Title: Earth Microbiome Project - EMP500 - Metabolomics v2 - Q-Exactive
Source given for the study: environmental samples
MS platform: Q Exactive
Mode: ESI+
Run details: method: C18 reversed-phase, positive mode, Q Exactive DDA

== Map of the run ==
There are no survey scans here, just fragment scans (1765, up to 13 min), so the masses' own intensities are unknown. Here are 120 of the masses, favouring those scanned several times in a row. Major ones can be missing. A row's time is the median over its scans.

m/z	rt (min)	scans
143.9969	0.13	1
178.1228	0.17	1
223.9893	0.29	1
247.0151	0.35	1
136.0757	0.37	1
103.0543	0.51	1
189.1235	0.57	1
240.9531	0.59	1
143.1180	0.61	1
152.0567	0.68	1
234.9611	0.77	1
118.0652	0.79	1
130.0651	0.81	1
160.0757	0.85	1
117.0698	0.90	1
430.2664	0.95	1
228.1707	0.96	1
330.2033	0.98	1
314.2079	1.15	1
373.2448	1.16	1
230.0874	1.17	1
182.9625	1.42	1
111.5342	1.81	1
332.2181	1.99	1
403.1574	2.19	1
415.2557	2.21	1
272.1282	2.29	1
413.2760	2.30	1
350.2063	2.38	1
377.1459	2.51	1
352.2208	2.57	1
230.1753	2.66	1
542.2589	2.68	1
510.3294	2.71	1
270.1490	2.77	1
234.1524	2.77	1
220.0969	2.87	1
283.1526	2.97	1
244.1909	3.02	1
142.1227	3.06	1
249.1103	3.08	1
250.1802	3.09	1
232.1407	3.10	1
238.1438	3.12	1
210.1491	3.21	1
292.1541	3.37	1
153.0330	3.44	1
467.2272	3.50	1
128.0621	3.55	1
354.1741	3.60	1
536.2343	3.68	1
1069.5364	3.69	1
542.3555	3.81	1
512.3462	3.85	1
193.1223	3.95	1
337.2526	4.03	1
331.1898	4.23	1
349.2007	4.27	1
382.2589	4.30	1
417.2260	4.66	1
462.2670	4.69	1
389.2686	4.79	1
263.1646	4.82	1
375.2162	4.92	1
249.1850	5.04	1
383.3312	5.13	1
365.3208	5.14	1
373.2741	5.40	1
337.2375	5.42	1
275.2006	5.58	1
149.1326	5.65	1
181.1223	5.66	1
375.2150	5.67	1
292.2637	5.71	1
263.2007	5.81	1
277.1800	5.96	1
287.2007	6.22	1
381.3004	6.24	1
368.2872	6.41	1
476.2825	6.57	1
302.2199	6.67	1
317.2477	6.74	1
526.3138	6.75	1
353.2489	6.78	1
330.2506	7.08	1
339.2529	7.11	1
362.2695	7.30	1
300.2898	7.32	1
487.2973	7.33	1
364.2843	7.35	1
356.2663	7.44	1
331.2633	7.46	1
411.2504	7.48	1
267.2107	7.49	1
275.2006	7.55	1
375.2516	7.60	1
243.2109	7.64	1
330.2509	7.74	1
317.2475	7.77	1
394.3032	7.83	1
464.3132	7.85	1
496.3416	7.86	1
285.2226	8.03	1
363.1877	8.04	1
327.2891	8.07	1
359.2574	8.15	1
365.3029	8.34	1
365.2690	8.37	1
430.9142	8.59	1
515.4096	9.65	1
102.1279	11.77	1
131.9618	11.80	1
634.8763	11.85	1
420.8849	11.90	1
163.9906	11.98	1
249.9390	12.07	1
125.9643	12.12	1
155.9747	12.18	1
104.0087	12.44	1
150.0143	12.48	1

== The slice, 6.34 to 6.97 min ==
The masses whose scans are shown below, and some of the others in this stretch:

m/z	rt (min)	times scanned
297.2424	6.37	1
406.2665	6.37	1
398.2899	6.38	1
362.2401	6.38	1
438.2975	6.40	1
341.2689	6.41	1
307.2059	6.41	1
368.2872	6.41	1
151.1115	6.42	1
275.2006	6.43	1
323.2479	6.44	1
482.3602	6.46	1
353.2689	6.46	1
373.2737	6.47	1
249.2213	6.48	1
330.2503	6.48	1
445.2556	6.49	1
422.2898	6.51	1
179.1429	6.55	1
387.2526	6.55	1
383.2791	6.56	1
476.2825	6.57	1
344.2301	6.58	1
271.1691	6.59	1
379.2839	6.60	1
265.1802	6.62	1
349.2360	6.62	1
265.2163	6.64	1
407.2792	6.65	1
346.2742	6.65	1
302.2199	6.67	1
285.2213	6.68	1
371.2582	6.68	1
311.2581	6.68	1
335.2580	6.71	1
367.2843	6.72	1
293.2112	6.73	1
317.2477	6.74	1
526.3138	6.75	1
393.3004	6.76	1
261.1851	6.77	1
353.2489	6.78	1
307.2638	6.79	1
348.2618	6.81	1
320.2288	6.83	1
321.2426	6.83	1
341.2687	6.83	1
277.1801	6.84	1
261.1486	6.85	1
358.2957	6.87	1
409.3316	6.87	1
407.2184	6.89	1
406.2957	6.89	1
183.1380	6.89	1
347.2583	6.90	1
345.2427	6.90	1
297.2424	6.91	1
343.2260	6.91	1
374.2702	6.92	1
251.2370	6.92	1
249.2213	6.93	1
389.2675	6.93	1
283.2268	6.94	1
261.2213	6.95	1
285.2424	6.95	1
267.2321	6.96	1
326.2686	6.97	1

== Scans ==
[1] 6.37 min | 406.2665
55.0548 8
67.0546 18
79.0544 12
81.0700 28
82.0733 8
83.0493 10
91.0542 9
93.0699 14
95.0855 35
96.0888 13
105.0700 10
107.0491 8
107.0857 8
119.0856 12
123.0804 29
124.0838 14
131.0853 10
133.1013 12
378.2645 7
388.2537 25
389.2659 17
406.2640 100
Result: Tentative composition C24H37O5+. The selected precursor is its M+1 isotope peak. (p = 0.62)

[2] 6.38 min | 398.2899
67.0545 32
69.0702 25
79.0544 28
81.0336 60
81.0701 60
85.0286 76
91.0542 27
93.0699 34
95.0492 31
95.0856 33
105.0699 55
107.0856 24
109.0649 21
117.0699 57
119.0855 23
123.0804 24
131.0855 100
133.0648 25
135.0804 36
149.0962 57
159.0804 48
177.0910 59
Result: Fragments: 177.0910 C11H13O2+, 149.0962 C10H13O+, 117.0699 C9H9+, 85.0286 C4H5O2+, 81.0701 C6H9+, 81.0336 C5H5O+. acylcarnitine; CAR 15:2;O; C22H39NO5; [M+H]+. The places of the oxygens and of any double bond are not determined.

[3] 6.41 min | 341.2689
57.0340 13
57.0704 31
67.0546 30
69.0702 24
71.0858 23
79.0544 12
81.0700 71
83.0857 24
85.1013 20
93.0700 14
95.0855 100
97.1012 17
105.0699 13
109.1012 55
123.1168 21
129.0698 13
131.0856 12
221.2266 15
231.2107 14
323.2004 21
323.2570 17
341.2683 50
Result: Ion formula C20H37O4+; adduct and structure open. A better scan would help confirm this. (p = 0.90)

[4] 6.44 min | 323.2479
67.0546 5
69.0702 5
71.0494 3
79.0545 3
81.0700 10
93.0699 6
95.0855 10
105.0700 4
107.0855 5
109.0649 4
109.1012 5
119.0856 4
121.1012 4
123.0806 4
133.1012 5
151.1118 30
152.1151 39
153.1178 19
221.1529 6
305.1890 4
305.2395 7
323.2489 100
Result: Small ions: 109.1012 C8H13+, 95.0855 C7H11+, 93.0699 C7H9+, 81.0700 C6H9+, 69.0702 C5H9+. Formula: undetermined. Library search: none.

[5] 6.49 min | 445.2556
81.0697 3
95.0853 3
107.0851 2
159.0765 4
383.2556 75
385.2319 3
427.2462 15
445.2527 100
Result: Formula candidates: C24H38NaO6+, score 0.23; C22H41N2O3S2+, score 0.09. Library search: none.

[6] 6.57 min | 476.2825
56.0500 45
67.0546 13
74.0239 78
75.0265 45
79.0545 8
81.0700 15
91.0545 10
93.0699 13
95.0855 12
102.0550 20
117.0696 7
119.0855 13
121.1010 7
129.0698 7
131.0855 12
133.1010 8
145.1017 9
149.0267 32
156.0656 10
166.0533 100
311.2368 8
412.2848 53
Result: Likely formula C27H41NO4S ([M+H]+, ion C27H42NO4S+). (p = 0.91) Class: Carboxylic acids and derivatives.

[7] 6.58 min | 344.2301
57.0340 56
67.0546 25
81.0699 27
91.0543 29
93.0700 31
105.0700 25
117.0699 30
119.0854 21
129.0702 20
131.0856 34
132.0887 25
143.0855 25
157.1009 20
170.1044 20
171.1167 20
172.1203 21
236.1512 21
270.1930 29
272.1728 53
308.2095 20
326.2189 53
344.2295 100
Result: Precursor loses H2O to 326.2189, 2 H2O to 308.2095. Ion formula C22H31O3+; adduct and structure open. The selected precursor is its M+1 isotope peak. (p = 0.97)

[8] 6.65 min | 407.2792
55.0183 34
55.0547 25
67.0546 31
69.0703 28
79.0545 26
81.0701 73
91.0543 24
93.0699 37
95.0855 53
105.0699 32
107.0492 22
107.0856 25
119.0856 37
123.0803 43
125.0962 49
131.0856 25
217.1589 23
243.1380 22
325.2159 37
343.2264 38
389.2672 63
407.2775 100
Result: Ion formula C24H39O5+; adduct and structure open. (p = 0.99).
Chance of each structure for C24H40O6 [M+H-H2O]+: 7% CCCCC(C)(O)CC=CC1C(O)CC(=O)C1CCCCCCC(=O)C(=O)OCC; 3% CCCCC(O)(CO)CC=CC1CCC(=O)C1CCCCCCC(=O)C(=O)OCC; 90% none of these

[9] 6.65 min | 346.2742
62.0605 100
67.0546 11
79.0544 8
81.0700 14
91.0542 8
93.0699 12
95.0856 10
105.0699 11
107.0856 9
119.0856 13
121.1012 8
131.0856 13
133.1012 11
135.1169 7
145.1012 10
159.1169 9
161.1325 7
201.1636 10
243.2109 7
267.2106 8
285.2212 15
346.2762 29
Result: Lipid: NAE 20:5 (C22H35NO2, [M+H]+). The chain is known only by its carbons and double bonds.

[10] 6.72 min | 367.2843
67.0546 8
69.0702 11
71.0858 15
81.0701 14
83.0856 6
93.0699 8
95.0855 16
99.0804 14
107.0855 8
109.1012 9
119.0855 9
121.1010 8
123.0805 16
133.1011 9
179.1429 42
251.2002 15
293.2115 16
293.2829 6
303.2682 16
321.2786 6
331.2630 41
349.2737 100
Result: Level 3: related to FA 18:2;O, with +C4H6O (+70.0419 Da). Ion C22H39O4+, neutral C22H38O4. The formula is firmer than the structure.

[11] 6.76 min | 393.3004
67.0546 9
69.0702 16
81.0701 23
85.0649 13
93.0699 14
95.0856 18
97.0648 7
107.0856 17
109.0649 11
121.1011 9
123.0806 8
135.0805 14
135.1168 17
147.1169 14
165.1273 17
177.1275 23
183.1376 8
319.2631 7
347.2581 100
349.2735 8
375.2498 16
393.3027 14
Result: Assigned ions: 347.2581 C22H35O3+, 177.1275 C12H17O+, 95.0856 C7H11+, 81.0701 C6H9+. Tentative composition C24H41O4+. (p = 0.86)

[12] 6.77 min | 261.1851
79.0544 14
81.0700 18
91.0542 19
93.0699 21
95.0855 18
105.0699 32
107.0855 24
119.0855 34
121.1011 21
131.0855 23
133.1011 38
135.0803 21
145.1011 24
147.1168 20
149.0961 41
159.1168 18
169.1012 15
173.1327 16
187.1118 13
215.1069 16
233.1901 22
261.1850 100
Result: Ion formula C17H25O2+; adduct and structure open. (p = 1.00)

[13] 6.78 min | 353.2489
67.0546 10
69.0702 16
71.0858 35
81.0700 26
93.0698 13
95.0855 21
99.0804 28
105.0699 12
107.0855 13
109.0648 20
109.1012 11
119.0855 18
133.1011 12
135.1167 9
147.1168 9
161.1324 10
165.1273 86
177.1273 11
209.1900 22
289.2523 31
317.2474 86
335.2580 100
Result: Tentative composition C24H33O2+. A better scan would help confirm this. (p = 0.67)

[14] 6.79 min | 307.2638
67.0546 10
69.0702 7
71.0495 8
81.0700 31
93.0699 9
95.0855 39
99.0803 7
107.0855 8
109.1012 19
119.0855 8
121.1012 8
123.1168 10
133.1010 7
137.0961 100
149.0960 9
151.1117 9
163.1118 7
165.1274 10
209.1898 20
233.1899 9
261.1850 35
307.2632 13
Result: Fragment formulas: 137.0961 C9H13O+, 95.0855 C7H11+, 81.0700 C6H9+. Ion formula C20H35O2+; adduct and structure open. (p = 1.00)

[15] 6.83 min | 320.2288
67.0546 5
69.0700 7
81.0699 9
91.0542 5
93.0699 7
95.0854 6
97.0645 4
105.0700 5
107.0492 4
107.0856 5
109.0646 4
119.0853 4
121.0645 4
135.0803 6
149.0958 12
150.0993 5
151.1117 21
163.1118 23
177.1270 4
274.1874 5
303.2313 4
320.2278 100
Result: Precursor loses C2H6O to 274.1874. Small ions: 107.0856 C8H11+, 95.0854 C7H11+, 93.0699 C7H9+, 81.0699 C6H9+, 69.0700 C5H9+. Formula: undetermined. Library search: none.

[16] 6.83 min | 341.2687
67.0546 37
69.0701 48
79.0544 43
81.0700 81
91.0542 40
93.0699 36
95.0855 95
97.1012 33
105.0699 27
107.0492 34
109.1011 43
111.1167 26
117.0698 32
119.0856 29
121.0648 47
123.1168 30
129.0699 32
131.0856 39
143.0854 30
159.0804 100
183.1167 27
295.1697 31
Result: Fragments: 159.0804 C11H11O+, 95.0855 C7H11+. Tentative composition C20H37O4+. (p = 0.80)

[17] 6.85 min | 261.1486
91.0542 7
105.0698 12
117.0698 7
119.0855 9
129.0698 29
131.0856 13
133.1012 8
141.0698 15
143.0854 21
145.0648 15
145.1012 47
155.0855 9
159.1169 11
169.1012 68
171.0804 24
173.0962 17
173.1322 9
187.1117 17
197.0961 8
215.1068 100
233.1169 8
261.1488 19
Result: Assigned product ions: 215.1068 C14H15O2+, 169.1012 C13H13+, 145.1012 C11H13+. Ion formula C16H21O3+; adduct and structure open. (p = 1.00)

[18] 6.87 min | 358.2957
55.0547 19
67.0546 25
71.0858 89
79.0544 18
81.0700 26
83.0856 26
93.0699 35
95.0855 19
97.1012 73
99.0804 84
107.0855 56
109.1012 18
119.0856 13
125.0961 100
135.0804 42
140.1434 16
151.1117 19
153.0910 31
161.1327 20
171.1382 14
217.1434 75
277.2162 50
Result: Ion formula C20H40NO4+; adduct and structure open. (p = 0.91) Class: Fatty Acyls.

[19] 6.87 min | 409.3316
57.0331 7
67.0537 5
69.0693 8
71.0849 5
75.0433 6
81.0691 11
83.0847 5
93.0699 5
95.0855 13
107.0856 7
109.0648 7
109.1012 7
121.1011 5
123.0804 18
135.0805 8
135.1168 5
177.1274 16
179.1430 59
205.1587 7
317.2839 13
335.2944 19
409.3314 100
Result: Ion formula C25H45O4+; adduct and structure open. (p = 0.93)

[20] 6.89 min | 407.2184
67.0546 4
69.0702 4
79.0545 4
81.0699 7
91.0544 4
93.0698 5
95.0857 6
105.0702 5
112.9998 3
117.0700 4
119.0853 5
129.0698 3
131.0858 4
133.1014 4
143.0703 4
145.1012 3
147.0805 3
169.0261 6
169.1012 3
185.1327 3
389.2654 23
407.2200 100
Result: Small ions: 119.0853 C9H11+, 105.0702 C8H9+, 95.0857 C7H11+, 93.0698 C7H9+, 81.0699 C6H9+. Formula: undetermined. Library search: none.

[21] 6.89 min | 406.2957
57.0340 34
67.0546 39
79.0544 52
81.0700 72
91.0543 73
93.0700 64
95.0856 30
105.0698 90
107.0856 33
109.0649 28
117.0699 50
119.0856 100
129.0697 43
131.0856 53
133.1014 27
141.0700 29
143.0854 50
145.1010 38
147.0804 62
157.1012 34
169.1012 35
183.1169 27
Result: Likely formula C24H36O4 ([M+NH4]+, ion C24H40NO4+). (p = 0.88)

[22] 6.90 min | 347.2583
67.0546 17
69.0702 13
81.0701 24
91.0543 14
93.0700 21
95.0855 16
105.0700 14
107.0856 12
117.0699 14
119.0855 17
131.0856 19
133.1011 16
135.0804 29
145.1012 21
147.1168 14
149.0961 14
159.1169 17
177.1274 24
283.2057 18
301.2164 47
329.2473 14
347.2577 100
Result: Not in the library, but it fragments like FA 20:5 ethyl ester offset by +15.9949 = +O. Formula C22H34O3, [M+H]+. The link is tentative.

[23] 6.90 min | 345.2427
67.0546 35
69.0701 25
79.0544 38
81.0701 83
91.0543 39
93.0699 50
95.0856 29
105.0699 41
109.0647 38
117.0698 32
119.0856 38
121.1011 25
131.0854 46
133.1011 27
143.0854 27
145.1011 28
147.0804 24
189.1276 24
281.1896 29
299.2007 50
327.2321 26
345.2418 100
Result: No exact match. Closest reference: 7-ethenyl-1,4a,7-trimethyl-6-oxo-2,3,4,8,8a,9,10,10a-octahydrophenanthrene-1-carboxylic acid, C=CC1(C)CC2CCC3C(C)(C(=O)O)CCCC3(C)C2=CC1=O ([M+H]+ 317.2111), shifted by +28.0313 (+C2H4). So [M+H]+ of C22H32O3. The formula is firmer than the structure.

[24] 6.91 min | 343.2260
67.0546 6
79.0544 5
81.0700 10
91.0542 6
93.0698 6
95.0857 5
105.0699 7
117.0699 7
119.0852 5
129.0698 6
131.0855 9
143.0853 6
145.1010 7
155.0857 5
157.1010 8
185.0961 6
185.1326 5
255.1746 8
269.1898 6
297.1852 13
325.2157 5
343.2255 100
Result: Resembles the [M+H-H2O]+ spectrum of FA 20:5;O (m/z 301.2162); the precursor differs by +C2H2O. That gives C22H31O3+. The link is tentative.

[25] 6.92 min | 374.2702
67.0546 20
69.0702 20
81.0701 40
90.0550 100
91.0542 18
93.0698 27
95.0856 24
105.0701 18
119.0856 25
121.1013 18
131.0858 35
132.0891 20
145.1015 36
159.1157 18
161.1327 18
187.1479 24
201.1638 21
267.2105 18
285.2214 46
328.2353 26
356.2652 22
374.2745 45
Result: Level 3: C23H35NO3 | [M+H]+ | FA 20:5 amide of alanine or isomer. Double-bond position and branching are not determined. Class: N-acyl amide.

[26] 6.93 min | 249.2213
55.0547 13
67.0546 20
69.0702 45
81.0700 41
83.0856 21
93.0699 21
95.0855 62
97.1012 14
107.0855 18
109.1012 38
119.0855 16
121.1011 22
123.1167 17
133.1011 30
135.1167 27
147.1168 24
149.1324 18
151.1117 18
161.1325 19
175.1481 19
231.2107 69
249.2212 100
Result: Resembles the [M+H-H2O]+ spectrum of FA 18:3 (m/z 261.2213); the precursor differs by -C. That gives C17H29O+.

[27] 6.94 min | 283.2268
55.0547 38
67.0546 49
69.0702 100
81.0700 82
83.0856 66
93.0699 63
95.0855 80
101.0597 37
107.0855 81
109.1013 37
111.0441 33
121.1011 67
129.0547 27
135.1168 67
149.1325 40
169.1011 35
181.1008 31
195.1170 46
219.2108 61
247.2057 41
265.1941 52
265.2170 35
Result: Assigned product ions: 107.0855 C8H11+, 95.0855 C7H11+, 81.0700 C6H9+, 69.0702 C5H9+. Ion formula C17H31O3+; adduct and structure open. (p = 0.99)

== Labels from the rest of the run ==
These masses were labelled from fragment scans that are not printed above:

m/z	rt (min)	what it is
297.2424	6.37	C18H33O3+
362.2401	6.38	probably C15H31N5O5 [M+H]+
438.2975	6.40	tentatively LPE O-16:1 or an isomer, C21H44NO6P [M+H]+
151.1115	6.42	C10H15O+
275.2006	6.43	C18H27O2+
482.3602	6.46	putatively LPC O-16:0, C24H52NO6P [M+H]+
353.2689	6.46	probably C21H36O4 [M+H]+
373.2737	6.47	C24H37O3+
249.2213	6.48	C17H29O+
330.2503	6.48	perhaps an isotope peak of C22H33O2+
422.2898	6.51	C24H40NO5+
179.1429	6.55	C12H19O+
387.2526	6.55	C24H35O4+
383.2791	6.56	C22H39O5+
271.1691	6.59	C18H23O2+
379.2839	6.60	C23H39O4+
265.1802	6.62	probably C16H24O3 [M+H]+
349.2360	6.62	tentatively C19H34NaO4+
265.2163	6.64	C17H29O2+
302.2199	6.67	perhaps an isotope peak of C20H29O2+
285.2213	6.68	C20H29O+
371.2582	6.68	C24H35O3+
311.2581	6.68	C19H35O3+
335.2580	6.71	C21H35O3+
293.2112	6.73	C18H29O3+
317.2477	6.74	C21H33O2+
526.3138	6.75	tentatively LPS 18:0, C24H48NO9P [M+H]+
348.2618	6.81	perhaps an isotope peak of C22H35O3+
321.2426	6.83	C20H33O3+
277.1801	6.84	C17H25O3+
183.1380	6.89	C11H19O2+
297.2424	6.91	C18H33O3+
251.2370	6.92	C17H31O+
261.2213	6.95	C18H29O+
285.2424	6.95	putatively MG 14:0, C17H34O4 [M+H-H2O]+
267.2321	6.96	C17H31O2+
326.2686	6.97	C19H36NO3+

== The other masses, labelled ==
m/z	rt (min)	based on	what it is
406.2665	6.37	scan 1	perhaps an isotope peak of C24H37O5+
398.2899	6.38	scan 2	CAR 15:2;O, C22H39NO5 [M+H]+
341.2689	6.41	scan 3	probably C20H37O4+
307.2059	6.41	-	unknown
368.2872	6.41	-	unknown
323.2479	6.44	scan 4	unknown
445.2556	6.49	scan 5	unknown
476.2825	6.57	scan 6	probably C27H41NO4S [M+H]+
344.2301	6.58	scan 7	perhaps an isotope peak of C22H31O3+
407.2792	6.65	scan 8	C24H39O5+
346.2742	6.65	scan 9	NAE 20:5, C22H35NO2 [M+H]+
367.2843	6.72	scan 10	C22H39O4+
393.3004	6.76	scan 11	tentatively C24H41O4+
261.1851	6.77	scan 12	C17H25O2+
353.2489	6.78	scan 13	tentatively C24H33O2+
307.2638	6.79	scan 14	C20H35O2+
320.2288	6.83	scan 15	unknown
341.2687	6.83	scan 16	tentatively C20H37O4+
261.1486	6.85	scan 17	C16H21O3+
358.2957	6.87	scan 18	C20H40NO4+
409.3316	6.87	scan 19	C25H45O4+
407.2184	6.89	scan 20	unknown
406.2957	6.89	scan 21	probably C24H36O4 [M+NH4]+
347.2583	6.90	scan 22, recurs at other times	probably C22H34O3 [M+H]+ (perhaps background, or a peak's tail)
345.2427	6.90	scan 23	probably C22H32O3 [M+H]+
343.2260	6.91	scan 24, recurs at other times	C22H31O3+ (perhaps background, or a peak's tail)
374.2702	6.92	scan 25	tentatively FA 20:5 amide of alanine or an isomer, C23H35NO3 [M+H]+
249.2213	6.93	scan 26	C17H29O+
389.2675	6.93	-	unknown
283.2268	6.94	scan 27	C17H31O3+